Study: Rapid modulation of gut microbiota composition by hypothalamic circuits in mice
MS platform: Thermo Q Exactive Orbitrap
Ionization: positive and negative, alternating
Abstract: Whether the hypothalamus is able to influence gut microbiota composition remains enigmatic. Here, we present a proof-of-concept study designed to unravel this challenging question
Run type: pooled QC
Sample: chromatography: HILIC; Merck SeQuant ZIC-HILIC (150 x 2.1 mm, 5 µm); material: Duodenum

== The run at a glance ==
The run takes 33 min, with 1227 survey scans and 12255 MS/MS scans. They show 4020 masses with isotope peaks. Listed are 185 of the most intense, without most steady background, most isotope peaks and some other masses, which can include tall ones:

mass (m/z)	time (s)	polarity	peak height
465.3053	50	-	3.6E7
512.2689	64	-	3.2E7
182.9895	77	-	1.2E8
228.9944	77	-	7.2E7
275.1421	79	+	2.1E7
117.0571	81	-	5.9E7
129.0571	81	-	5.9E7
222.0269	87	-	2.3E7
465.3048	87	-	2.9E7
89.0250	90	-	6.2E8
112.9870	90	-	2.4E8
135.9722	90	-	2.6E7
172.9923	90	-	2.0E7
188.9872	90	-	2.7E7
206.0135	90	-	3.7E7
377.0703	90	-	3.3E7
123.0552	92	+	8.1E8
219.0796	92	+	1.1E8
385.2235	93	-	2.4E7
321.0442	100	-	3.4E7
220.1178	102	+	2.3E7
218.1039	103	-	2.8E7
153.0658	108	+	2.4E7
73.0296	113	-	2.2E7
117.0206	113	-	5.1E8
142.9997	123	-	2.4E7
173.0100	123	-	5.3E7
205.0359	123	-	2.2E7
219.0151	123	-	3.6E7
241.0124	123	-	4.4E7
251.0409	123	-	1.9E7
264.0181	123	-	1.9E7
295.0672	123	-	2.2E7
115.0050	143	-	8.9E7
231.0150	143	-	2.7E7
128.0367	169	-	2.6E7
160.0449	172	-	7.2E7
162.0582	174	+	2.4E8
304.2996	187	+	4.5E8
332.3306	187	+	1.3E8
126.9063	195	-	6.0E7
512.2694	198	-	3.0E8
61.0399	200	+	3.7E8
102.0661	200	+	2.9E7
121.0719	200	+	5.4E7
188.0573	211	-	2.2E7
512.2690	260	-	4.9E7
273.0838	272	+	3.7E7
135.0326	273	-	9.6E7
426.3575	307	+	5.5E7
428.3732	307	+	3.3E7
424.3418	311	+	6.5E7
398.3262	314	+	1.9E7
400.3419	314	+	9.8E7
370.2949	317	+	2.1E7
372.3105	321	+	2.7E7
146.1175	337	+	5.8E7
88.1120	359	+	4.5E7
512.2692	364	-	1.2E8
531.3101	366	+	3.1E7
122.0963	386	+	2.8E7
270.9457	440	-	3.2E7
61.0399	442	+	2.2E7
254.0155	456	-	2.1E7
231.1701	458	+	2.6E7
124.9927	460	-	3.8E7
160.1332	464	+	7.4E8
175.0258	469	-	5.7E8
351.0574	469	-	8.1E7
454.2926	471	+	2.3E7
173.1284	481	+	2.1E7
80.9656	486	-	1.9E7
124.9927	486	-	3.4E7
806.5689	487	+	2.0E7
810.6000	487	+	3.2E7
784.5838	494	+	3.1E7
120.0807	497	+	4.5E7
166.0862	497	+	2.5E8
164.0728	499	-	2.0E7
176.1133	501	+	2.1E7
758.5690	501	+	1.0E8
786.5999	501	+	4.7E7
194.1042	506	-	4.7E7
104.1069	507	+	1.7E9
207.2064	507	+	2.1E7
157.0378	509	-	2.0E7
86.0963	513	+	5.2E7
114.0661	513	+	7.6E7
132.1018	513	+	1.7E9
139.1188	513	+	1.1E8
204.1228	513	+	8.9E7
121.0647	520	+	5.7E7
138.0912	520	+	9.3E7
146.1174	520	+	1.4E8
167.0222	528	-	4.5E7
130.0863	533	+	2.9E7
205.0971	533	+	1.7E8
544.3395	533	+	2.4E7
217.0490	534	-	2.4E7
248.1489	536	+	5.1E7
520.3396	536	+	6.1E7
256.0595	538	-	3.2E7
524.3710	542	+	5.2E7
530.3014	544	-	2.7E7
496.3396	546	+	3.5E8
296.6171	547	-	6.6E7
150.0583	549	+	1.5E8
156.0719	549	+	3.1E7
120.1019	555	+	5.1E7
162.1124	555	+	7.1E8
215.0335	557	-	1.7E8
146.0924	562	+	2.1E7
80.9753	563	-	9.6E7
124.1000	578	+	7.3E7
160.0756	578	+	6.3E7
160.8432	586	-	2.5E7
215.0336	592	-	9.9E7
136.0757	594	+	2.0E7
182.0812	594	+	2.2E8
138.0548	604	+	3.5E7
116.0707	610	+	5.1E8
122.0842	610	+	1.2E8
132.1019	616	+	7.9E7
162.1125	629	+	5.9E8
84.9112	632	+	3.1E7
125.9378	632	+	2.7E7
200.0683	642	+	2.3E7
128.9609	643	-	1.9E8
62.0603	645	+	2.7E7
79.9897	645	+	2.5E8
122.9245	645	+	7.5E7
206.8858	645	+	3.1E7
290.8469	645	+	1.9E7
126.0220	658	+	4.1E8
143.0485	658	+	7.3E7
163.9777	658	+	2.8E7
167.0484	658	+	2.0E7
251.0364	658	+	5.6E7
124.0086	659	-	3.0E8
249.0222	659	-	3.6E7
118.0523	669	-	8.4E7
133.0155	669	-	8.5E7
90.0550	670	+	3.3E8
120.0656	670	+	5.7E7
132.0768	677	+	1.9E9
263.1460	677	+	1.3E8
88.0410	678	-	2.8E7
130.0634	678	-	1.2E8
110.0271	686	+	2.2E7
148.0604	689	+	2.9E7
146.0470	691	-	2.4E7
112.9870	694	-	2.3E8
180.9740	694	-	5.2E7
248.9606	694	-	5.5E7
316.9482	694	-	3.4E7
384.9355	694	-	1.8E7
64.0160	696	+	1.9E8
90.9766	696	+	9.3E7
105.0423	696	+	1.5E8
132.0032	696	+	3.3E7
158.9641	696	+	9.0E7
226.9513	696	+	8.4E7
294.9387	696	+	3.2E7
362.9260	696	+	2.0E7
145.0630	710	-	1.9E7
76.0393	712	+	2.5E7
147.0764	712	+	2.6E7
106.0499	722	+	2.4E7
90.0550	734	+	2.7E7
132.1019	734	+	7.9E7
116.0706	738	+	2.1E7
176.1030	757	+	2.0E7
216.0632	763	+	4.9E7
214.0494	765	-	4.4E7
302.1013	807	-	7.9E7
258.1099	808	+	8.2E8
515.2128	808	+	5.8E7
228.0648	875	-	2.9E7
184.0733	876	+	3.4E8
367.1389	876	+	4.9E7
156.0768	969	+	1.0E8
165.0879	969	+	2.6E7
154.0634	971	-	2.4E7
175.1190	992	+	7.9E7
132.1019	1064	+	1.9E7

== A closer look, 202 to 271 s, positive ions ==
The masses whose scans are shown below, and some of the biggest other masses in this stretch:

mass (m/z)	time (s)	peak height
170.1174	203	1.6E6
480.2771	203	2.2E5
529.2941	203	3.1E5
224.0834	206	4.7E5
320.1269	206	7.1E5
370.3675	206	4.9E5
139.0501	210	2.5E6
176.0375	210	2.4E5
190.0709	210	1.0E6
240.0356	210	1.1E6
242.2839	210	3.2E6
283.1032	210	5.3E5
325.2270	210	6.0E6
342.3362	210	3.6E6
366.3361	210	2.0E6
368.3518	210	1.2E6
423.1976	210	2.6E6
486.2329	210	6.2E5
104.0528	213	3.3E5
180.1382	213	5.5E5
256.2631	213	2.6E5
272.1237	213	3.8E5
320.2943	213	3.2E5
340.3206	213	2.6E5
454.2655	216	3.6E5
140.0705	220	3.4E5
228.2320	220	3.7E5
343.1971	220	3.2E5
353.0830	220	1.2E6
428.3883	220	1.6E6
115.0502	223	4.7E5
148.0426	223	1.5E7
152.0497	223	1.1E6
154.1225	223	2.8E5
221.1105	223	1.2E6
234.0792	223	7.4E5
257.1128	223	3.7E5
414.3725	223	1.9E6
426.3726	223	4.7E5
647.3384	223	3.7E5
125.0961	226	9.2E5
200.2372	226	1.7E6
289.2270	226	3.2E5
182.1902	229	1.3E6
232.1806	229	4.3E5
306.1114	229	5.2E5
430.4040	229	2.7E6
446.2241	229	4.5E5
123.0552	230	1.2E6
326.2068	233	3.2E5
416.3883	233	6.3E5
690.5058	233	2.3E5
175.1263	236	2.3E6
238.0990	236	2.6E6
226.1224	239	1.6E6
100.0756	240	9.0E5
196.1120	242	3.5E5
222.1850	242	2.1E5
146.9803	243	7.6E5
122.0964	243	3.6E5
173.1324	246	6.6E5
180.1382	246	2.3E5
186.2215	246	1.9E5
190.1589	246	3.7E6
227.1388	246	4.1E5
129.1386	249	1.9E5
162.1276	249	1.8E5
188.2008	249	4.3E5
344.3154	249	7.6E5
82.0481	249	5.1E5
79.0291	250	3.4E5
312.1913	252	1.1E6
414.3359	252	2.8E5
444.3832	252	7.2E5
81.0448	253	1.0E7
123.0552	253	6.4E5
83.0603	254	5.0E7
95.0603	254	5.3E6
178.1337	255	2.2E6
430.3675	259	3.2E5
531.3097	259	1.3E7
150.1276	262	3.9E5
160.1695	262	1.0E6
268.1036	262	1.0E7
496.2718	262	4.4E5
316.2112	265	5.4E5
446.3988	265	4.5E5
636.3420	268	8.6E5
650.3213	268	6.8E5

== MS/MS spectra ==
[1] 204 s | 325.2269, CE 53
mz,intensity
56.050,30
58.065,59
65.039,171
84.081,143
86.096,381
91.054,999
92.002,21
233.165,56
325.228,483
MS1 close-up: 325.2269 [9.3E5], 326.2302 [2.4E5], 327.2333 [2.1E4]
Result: Putatively Denatonium (C21H29N2O, [M]+): CC[N+](CC)(CC(=O)Nc1c(C)cccc1C)Cc1ccccc1. Compound class: Organic acids and derivatives / Carboxylic acids and derivatives.
Annotated peaks: 56.050 C3H6N+ | 58.065 C3H8N+ | 65.039 C5H5+ | 84.081 C5H10N+ | 86.096 C5H12N+ | 91.054 C7H7+ benzyl/tropylium | 233.165 C14H21N2O+ (C7H8 lost) | 325.228 C21H29N2O+ precursor

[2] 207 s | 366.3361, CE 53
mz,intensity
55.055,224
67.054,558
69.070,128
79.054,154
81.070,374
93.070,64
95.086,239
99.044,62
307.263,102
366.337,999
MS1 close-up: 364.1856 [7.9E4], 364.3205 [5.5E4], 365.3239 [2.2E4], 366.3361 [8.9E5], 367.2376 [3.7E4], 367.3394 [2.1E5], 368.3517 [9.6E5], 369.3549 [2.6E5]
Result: Ion formula C23H44NO2+; adduct and structure open.
Annotated peaks: 55.055 C4H7+ | 67.054 C5H7+ | 69.070 C5H9+ | 79.054 C6H7+ | 81.070 C6H9+ | 93.070 C7H9+ | 95.086 C7H11+ | 99.044 C5H7O2+ | 307.263 C20H35O2+ (C3H9N lost) | 366.337 C23H44NO2+ precursor

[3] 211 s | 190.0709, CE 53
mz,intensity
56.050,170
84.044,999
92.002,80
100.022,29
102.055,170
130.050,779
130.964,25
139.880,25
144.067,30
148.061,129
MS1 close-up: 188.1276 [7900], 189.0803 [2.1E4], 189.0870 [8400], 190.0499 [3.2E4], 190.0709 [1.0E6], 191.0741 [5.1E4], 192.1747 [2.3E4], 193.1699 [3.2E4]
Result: Level 2: N-acetyl-dl-glutamic acid | C7H11NO5 | [M+H]+ | O=C(O)C(CCC(=O)O)NC(C)=O Stereochemistry is not determined.
Annotated peaks: 56.050 C3H6N+ | 84.044 C4H6NO+ | 102.055 C4H8NO2+ (C3H4O3 lost) | 130.050 C5H8NO3+ (*CC(NC(C)=O)C(=O)O) | 144.067 C6H10NO3+ (CH2O2 lost) | 148.061 C5H10NO4+ (C2H2O lost)

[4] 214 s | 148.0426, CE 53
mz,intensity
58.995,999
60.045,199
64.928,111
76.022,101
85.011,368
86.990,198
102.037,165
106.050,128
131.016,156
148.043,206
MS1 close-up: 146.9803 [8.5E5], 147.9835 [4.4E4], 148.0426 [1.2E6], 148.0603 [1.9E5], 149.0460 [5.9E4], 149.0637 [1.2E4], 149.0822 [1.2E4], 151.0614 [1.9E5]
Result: Ion formula C5H10NO2S+; adduct and structure open. Likely class: Carboxylic acids and derivatives.
Annotated peaks: 58.995 C2H3S+ (C3H7NO2 lost) | 60.045 C2H6NO+ (C3H4OS lost) | 76.022 C2H6NS+ (C3H4O2 lost) | 85.011 C4H5S+ (CH5NO2 lost) | 86.990 C3H3OS+ (C2H7NO lost) | 102.037 C4H8NS+ (CH2O2 lost) | 131.016 C5H7O2S+ (NH3 lost) | 148.043 C5H10NO2S+ precursor

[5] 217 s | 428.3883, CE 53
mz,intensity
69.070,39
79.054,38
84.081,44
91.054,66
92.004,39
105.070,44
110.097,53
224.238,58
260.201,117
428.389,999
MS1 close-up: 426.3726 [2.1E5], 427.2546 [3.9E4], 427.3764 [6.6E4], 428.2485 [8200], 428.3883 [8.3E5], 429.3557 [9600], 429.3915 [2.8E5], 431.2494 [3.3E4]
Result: Best formula C29H49NO as [M+H]+; not identified further.
Annotated peaks: 69.070 C5H9+ | 79.054 C6H7+ | 84.081 C5H10N+ | 91.054 C7H7+ | 105.070 C8H9+ | 110.097 C7H12N+ | 224.238 C15H30N+ | 260.201 C17H26NO+ | 428.389 C29H50NO+ precursor

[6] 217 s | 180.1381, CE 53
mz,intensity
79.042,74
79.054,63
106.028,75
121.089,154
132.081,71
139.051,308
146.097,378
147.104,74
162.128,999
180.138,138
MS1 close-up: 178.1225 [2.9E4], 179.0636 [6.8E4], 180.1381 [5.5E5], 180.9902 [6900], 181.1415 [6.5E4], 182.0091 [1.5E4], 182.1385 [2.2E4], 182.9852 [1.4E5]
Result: Ion formula C11H18NO+; adduct and structure open. Likely class: Pyridines and derivatives.
Annotated peaks: 79.054 C6H7+ | 121.089 C8H11N+• | 132.081 C9H10N+ | 146.097 C10H12N+ | 162.128 C11H16N+ (H2O lost) | 180.138 C11H18NO+ precursor

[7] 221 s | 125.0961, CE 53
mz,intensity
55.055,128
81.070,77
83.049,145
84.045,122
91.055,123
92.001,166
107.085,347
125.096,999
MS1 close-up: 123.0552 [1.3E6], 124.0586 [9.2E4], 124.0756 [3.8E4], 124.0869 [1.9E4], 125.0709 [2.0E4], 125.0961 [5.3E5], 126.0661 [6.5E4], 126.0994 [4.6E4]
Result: Likely formula C8H12O ([M+H]+, ion C8H13O+). Likely class: Organooxygen compounds.
Chance of each structure for C8H12O [M+H]+: 6% 6-Methyl-3,5-heptadien-2-one, CC(=O)C=CC=C(C)C | 5% 3,6-dimethylcyclohex-2-en-1-one, CC1=CC(=O)C(C)CC1 | 5% 2,4-Octadienal, CCCC=CC=CC=O | 4% 2-methylhepta-2,5-dien-4-one, CC=CC(=O)C=C(C)C | 4% 4-methylhepta-3,5-dien-2-one, CC=CC(C)=CC(C)=O | 76% something else
Annotated peaks: 55.055 C4H7+ (C4H6O lost) | 81.070 C6H9+ (C2H4O lost) | 83.049 C5H7O+ (C3H6 lost) | 91.055 C7H7+ | 107.085 C8H11+ (H2O lost) | 125.096 C8H13O+ precursor

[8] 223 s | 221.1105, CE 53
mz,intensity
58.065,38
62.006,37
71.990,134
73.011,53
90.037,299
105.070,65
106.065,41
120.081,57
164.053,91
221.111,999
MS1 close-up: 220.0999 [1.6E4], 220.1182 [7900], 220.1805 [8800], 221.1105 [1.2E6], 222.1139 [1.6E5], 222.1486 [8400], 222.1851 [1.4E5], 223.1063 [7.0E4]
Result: Neutral formula C12H16N2S ([M+H]+); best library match Xylazine, SMILES Cc1cccc(C)c1NC1=NCCCS1. Stereochemistry is not determined.
Annotated peaks: 58.065 C3H8N+ | 62.006 CH4NS+ | 71.990 C2H2NS+ | 73.011 C3H5S+ | 90.037 C3H8NS+ | 105.070 C8H9+ (*c1c(C)cccc1C) | 106.065 C7H8N+ | 120.081 C8H10N+ (*Nc1c(C)cccc1C) | 164.053 C9H10NS+ (C3H7N lost) | 221.111 C12H17N2S+ precursor

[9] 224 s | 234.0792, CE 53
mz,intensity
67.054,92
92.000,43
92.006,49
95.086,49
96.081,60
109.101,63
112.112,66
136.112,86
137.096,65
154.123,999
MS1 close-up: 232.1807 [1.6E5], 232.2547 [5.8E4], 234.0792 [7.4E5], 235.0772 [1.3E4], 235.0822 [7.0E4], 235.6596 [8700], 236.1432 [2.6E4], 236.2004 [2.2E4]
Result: Best ion formula, uncertain: C9H16NO4S+.
Annotated peaks: 67.054 C5H7+ | 95.086 C7H11+ | 96.081 C6H10N+ | 109.101 C8H13+ | 112.112 C7H14N+ | 136.112 C9H14N+ (H2O4S lost) | 137.096 C9H13O+ (H3NO3S lost) | 154.123 C9H16NO+ (SO3 lost)

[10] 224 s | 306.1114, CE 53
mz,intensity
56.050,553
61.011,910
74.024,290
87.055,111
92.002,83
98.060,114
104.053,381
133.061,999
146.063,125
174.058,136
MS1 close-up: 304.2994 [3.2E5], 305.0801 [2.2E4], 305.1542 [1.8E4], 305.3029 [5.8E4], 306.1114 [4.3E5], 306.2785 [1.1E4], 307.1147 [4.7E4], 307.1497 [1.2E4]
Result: [M+H]+ of C11H19N3O5S; a weak lead is N(alpha)-acetyl-methionyl-asparagine, CSCCC(NC(C)=O)C(=O)NC(CC(N)=O)C(=O)O or something close to it.
Annotated peaks: 56.050 C3H6N+ | 61.011 C2H5S+ | 74.024 C2H4NO2+ | 87.055 C3H7N2O+ | 98.060 C5H8NO+ | 104.053 C4H10NS+ | 133.061 C4H9N2O3+ | 146.063 C6H12NOS+ | 174.058 C7H12NO2S+

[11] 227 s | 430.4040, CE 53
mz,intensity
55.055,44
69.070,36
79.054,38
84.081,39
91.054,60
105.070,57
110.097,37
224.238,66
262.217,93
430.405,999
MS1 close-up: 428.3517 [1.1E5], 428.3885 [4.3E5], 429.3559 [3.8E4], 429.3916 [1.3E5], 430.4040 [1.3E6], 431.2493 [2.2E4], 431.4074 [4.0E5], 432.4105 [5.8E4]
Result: Ion C29H52NO+; neutral C29H51NO, RDBE 5; structure open.
Annotated peaks: 55.055 C4H7+ | 69.070 C5H9+ | 79.054 C6H7+ | 84.081 C5H10N+ | 91.054 C7H7+ | 105.070 C8H9+ | 110.097 C7H12N+ | 224.238 C15H30N+ | 262.217 C17H28NO+ | 430.405 C29H52NO+ precursor

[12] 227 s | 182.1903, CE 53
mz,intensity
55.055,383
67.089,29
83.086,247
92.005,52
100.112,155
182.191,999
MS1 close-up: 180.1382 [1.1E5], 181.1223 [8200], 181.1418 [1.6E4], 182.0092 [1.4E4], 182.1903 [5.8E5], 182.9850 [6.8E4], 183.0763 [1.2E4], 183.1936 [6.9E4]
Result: Ion formula C12H24N+; adduct and structure open.
Annotated peaks: 55.055 C4H7+ | 83.086 C6H11+ (C6H13N lost) | 100.112 C6H14N+ (C6H10 lost) | 182.191 C12H24N+ precursor

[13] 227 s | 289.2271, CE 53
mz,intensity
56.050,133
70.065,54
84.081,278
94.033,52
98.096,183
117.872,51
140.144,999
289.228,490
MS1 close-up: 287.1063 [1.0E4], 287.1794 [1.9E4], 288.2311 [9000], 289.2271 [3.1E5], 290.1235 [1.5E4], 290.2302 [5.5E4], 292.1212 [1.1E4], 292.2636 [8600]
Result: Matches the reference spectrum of Bupivacaine. Formula C18H28N2O, ion [M+H]+, structure CCCCN1CCCCC1C(=O)Nc1c(C)cccc1C. (Carboxylic acids and derivatives).
Annotated peaks: 56.050 C3H6N+ | 70.065 C4H8N+ | 84.081 C5H10N+ tetrahydropyridinium (piperidine type) | 98.096 C6H12N+ | 140.144 C9H18N+ (*C1CCCCN1CCCC) | 289.228 C18H29N2O+ precursor

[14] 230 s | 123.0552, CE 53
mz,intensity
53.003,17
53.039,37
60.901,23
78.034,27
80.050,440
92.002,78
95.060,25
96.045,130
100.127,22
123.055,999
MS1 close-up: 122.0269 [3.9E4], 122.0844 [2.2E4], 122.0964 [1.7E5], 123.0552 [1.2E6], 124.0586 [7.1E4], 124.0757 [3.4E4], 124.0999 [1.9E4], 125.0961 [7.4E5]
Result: Ion formula C6H7N2O+; adduct and structure open. Likely class: Pyridines and derivatives.
Annotated peaks: 53.039 C4H5+ (C2H2N2O lost) | 78.034 C5H4N+ (CH3NO lost) | 80.050 C5H6N+ (HNCO lost) | 95.060 C5H7N2+ (CO lost) | 96.045 C5H6NO+ (HCN lost) | 123.055 C6H7N2O+ precursor

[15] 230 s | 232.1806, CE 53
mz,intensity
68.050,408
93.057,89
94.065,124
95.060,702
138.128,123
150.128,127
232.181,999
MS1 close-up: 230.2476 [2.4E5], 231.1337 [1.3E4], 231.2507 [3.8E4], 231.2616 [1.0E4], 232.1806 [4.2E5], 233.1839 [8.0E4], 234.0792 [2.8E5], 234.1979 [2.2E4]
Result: Likely formula C14H21N3 ([M+H]+, ion C14H22N3+).
Annotated peaks: 68.050 C4H6N+ | 93.057 C6H7N+• | 94.065 C6H8N+ | 95.060 C5H7N2+ | 138.128 C9H16N+ (C5H6N2 lost) | 150.128 C10H16N+ (C4H6N2 lost) | 232.181 C14H22N3+ precursor

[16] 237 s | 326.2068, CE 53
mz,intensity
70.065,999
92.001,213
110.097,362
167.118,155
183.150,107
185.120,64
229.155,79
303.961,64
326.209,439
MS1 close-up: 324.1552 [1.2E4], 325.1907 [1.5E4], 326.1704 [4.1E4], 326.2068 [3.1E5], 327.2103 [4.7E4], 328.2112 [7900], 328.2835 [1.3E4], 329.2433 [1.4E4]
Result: Best ion formula, uncertain: C16H28N3O4+.
Annotated peaks: 70.065 C4H8N+ | 92.001 C4N2O+• | 110.097 C7H12N+ | 167.118 C9H15N2O+ | 183.150 C10H19N2O+ | 229.155 C11H21N2O3+ (C5H7NO lost) | 326.209 C16H28N3O4+ precursor

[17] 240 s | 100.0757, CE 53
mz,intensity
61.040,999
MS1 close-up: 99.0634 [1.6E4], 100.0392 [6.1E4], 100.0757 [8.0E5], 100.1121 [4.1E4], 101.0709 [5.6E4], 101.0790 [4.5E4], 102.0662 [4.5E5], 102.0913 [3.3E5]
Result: Ion formula C5H10NO+; adduct and structure open. Some main peaks are unassigned, so the spectrum may be mixed.

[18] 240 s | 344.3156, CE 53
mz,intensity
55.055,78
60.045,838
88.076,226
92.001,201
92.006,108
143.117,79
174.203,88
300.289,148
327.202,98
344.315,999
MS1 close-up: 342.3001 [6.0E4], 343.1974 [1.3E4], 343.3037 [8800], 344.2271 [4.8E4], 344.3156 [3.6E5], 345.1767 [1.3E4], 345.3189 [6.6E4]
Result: Best ion formula, uncertain: C20H42NO3+.
Chance of each structure for C20H41NO3 [M+H]+: 7% 4-(hydroxymethyl)-2-methyl-6-tetradecyl-1,3-oxazinan-5-ol, CCCCCCCCCCCCCCC1OC(C)NC(CO)C1O | 93% something else
Annotated peaks: 55.055 C4H7+ | 60.045 C2H6NO+ | 88.076 C4H10NO+ | 300.289 C18H38NO2+ (C2H4O lost) | 344.315 C20H42NO3+ precursor

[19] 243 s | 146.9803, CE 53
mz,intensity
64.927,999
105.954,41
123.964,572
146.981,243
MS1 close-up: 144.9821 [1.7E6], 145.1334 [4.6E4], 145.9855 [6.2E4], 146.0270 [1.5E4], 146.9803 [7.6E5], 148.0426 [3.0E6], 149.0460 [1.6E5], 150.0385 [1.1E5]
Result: Likely inorganic or metal-containing ion.

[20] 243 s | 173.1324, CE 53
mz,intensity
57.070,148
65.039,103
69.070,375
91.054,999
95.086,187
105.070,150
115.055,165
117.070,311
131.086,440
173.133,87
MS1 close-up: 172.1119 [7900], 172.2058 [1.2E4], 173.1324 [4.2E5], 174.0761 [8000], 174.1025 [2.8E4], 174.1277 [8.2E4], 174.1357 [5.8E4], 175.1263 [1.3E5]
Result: Ion formula C13H17+; adduct and structure open.
Annotated peaks: 57.070 C4H9+ | 65.039 C5H5+ | 69.070 C5H9+ | 91.054 C7H7+ (C6H10 lost) | 95.086 C7H11+ (C6H6 lost) | 105.070 C8H9+ (C5H8 lost) | 115.055 C9H7+ (C4H10 lost) | 117.070 C9H9+ (C4H8 lost) | 131.086 C10H11+ (C3H6 lost) | 173.133 C13H17+ precursor

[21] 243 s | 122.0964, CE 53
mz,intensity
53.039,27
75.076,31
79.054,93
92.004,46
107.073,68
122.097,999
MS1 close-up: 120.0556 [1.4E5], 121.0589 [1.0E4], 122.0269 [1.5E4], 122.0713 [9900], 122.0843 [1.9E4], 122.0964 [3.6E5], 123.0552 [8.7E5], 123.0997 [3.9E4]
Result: Likely formula C8H11N ([M+H]+, ion C8H12N+).
Annotated peaks: 53.039 C4H5+ (C4H7N lost) | 79.054 C6H7+ (C2H5N lost) | 107.073 C7H9N+• | 122.097 C8H12N+ precursor

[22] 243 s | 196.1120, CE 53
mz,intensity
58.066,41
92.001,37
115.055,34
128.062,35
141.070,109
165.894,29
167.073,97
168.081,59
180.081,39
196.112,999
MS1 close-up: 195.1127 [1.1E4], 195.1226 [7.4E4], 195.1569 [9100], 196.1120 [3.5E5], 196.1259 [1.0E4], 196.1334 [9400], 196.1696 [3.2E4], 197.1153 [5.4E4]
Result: Ion formula C14H14N+; adduct and structure open.
Annotated peaks: 58.066 C3H8N+ | 115.055 C9H7+ (C5H7N lost) | 128.062 C10H8+• | 141.070 C11H9+ (C3H5N lost) | 167.073 C12H9N+• | 168.081 C12H10N+ (C2H4 lost) | 180.081 C13H10N+ (CH4 lost) | 196.112 C14H14N+ precursor

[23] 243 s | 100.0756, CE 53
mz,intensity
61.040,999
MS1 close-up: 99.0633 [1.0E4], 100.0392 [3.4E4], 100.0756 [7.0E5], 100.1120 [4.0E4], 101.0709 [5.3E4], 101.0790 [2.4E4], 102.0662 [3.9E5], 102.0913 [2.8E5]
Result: Best ion formula, uncertain: C5H10NO+. Some main peaks are unassigned, so the spectrum may be mixed.

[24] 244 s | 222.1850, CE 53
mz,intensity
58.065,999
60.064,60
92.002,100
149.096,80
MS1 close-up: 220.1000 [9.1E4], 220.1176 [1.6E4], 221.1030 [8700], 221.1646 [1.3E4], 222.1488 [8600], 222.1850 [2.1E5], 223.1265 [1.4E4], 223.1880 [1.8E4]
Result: Ion formula C14H24NO+; adduct and structure open.
Annotated peaks: 58.065 C3H8N+ | 149.096 C10H13O+ (C4H11N lost)

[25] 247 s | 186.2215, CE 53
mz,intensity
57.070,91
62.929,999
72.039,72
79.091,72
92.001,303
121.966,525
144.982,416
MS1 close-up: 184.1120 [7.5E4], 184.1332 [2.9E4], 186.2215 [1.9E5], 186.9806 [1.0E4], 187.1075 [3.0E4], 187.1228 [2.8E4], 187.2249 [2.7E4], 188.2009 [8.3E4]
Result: Ion formula C12H28N+; adduct and structure open. Some main peaks are unassigned, so the spectrum may be mixed.

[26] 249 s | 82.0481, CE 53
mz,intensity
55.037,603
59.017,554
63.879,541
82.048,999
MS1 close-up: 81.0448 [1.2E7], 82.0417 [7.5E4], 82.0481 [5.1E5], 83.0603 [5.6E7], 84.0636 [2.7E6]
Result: Ion formula C4H5N2+; adduct and structure open. What was isolated is the M+1 isotope of that ion.

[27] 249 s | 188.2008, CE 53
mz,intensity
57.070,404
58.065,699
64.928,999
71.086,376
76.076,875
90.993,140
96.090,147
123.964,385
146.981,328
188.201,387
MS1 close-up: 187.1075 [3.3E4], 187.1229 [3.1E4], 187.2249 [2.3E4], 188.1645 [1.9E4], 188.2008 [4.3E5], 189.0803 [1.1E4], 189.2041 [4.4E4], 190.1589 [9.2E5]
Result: Ion formula C11H26NO+; adduct and structure open.
Annotated peaks: 57.070 C4H9+ | 58.065 C3H8N+ | 71.086 C5H11+ | 76.076 C3H10NO+ | 188.201 C11H26NO+ precursor

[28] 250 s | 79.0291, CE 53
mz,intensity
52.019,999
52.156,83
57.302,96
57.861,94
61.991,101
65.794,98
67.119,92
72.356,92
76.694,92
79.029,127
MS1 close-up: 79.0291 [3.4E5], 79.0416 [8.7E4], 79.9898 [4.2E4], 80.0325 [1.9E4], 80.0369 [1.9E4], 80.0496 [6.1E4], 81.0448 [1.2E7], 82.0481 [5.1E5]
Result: Likely formula C4H2N2 ([M+H]+, ion C4H3N2+). This scan alone may not settle the call.
Annotated peaks: 52.019 C3H2N+ (HCN lost) | 79.029 C4H3N2+ precursor

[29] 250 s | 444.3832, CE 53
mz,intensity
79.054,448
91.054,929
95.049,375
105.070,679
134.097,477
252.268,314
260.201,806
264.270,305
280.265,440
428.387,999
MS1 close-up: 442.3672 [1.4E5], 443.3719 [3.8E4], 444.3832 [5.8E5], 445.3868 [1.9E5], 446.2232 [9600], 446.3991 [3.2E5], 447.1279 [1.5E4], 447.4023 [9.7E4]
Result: Best ion formula, uncertain: C29H50NO2+. This scan alone may not settle the call.
Annotated peaks: 79.054 C6H7+ | 91.054 C7H7+ | 95.049 C6H7O+ | 105.070 C8H9+ | 134.097 C9H12N+ | 252.268 C17H34N+ | 260.201 C17H26NO+

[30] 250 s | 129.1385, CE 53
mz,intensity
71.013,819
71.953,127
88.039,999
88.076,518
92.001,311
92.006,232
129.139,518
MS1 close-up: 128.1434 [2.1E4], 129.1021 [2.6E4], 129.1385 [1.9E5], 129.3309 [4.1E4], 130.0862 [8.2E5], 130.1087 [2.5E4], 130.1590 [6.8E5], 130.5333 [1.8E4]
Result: Unassigned.

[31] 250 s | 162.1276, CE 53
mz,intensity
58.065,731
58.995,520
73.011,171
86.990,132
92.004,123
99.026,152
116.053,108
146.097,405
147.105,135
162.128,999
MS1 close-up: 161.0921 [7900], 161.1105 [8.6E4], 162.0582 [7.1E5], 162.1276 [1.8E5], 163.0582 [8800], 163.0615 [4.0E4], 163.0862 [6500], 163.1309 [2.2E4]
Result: Ion formula C11H16N+; adduct and structure open.
Annotated peaks: 58.065 C3H8N+ | 146.097 C10H12N+ (CH4 lost) | 147.105 C10H13N+• | 162.128 C11H16N+ precursor

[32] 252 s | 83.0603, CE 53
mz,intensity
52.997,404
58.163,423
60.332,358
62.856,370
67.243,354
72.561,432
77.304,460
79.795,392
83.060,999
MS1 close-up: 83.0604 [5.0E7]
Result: Ion formula C4H7N2+; adduct and structure open. This scan alone may not settle the call. Some main peaks are unassigned, so the spectrum may be mixed.

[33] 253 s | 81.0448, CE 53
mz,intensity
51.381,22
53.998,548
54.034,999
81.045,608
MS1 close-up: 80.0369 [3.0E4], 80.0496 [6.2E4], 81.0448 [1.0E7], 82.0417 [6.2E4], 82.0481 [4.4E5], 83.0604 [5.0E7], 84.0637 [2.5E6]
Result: Likely formula C4H4N2 ([M+H]+, ion C4H5N2+).
Chance of each structure for C4H4N2 [M+H]+: 29% Pyrimidine, c1cncnc1 | 7% Pyridazine, c1ccnnc1 | 7% Pyrazine, c1cnccn1 | 57% something else
Annotated peaks: 54.034 C3H4N+ (HCN lost) | 81.045 C4H5N2+ precursor

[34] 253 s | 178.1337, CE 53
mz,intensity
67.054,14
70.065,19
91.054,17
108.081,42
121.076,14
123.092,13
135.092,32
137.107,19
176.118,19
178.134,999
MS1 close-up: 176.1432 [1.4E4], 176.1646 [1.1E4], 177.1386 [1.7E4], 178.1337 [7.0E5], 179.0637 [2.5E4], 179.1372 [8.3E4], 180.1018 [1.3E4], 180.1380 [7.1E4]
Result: Ion formula C10H16N3+; adduct and structure open.
Annotated peaks: 67.054 C5H7+ | 70.065 C4H8N+ | 91.054 C7H7+ (C3H9N3 lost) | 108.081 C7H10N+ (C3H6N2 lost) | 121.076 C7H9N2+ (C3H7N lost) | 123.092 C7H11N2+ (C3H5N lost) | 135.092 C8H11N2+ (C2H5N lost) | 137.107 C8H13N2+ (C2H3N lost) | 178.134 C10H16N3+ precursor

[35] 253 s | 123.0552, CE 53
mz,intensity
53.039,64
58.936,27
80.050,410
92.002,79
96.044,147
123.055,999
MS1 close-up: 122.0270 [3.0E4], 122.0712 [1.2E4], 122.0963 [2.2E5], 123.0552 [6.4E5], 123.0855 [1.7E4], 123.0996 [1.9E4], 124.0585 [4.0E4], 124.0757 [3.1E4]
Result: Likely Nicotinamide, NC(=O)c1cccnc1 (C6H6N2O, [M+H]+). Likely class: Pyridines and derivatives.
Chance of each structure for C6H6N2O [M+H]+: 89% Nicotinamide, NC(=O)c1cccnc1 | 4% Isonicotinamide, NC(=O)c1ccncc1 | 7% something else
Annotated peaks: 53.039 C4H5+ (C2H2N2O lost) | 80.050 C5H6N+ (HNCO lost) | 96.044 C5H6NO+ (HCN lost) | 123.055 C6H7N2O+ precursor

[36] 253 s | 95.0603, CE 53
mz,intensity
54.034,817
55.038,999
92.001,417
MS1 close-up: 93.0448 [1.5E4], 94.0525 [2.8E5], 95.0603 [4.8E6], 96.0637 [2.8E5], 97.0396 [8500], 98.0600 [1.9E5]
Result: Ion formula C5H7N2+; adduct and structure open. Possibly formed in the source. Some main peaks are unassigned, so the spectrum may be mixed.

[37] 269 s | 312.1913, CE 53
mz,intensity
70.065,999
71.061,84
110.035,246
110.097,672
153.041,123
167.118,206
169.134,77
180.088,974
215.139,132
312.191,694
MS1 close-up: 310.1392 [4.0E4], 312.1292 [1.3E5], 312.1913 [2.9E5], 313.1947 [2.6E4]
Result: Best ion formula, uncertain: C15H26N3O4+.
Chance of each structure for C15H25N3O4 [M+H]+: 21% Pro-Pro-Val, CC(C)C(NC(=O)C1CCCN1C(=O)C1CCCN1)C(=O)O | 79% something else
Annotated peaks: 70.065 C4H8N+ | 71.061 C3H7N2+ | 110.035 C4H4N3O+ | 110.097 C7H12N+ | 167.118 C9H15N2O+ | 169.134 C9H17N2O+ | 215.139 C10H19N2O3+ (C5H7NO lost) | 312.191 C15H26N3O4+ precursor

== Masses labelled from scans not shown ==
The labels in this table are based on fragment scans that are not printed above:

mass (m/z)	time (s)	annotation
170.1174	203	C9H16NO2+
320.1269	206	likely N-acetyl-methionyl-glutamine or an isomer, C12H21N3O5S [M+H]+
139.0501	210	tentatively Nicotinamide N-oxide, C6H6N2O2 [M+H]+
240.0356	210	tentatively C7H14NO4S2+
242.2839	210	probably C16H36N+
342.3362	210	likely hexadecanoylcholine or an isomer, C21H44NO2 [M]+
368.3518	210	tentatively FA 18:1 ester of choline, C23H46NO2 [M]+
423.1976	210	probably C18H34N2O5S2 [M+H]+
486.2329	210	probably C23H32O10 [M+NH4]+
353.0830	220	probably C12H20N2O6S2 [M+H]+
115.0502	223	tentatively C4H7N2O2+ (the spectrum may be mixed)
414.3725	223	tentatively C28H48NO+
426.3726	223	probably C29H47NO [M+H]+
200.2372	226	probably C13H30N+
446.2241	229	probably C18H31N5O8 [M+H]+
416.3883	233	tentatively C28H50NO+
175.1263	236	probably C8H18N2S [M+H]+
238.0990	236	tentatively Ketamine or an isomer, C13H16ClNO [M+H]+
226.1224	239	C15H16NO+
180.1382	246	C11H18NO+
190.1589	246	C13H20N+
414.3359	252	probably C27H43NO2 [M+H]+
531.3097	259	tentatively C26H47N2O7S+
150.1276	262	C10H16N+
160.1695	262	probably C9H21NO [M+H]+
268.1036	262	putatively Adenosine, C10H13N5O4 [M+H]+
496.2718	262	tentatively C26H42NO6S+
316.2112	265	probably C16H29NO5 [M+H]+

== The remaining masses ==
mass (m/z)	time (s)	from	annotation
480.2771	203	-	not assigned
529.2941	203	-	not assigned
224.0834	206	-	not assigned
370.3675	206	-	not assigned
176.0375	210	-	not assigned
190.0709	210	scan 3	putatively N-acetyl-dl-glutamic acid, C7H11NO5 [M+H]+
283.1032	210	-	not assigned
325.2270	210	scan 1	putatively Denatonium, C21H29N2O [M]+, usually a lab contaminant
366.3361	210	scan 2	C23H44NO2+
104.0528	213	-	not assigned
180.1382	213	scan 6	C11H18NO+
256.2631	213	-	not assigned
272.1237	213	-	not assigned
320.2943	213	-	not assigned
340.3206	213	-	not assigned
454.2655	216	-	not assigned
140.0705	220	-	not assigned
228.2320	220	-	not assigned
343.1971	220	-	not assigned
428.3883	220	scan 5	probably C29H49NO [M+H]+
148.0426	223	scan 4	C5H10NO2S+
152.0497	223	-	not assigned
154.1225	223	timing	probably an in-source fragment of the molecule that gives 234.0792 (tentatively C9H16NO4S+)
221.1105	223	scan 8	putatively Xylazine, C12H16N2S [M+H]+
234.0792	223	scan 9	tentatively C9H16NO4S+
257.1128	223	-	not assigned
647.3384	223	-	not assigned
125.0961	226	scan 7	probably C8H12O [M+H]+
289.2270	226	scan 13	putatively Bupivacaine, C18H28N2O [M+H]+
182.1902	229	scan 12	C12H24N+
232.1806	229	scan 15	probably C14H21N3 [M+H]+
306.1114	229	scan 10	tentatively N(alpha)-acetyl-methionyl-asparagine or an isomer, C11H19N3O5S [M+H]+
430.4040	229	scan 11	C29H52NO+
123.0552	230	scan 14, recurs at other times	C6H7N2O+ (perhaps background, or a peak's tail)
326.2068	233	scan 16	tentatively C16H28N3O4+
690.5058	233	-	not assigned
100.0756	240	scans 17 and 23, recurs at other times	probably C5H10NO+ (the spectrum may be mixed) (perhaps background, or a peak's tail)
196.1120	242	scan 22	C14H14N+
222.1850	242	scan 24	C14H24NO+
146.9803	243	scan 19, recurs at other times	probably an inorganic or metal-containing ion (perhaps background, or a peak's tail)
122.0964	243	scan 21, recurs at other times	probably C8H11N [M+H]+ (perhaps background, or a peak's tail)
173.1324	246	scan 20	C13H17+
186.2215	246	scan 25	probably C12H28N+ (the spectrum may be mixed)
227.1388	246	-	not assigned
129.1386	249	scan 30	not assigned
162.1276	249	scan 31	C11H16N+
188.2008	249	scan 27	C11H26NO+
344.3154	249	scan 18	tentatively C20H42NO3+
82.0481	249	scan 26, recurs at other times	perhaps an isotope peak of C4H5N2+ (perhaps background, or a peak's tail)
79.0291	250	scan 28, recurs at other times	probably C4H2N2 [M+H]+ (perhaps background, or a peak's tail)
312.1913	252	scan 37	tentatively C15H26N3O4+
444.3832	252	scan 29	tentatively C29H50NO2+
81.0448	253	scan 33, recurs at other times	probably C4H4N2 [M+H]+ (perhaps background, or a peak's tail)
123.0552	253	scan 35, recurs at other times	likely Nicotinamide, C6H6N2O [M+H]+ (perhaps background, or a peak's tail)
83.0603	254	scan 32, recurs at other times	probably C4H7N2+ (the spectrum may be mixed) (perhaps background, or a peak's tail)
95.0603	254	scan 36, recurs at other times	probably C5H7N2+ (the spectrum may be mixed) (perhaps background, or a peak's tail)
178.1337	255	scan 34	C10H16N3+
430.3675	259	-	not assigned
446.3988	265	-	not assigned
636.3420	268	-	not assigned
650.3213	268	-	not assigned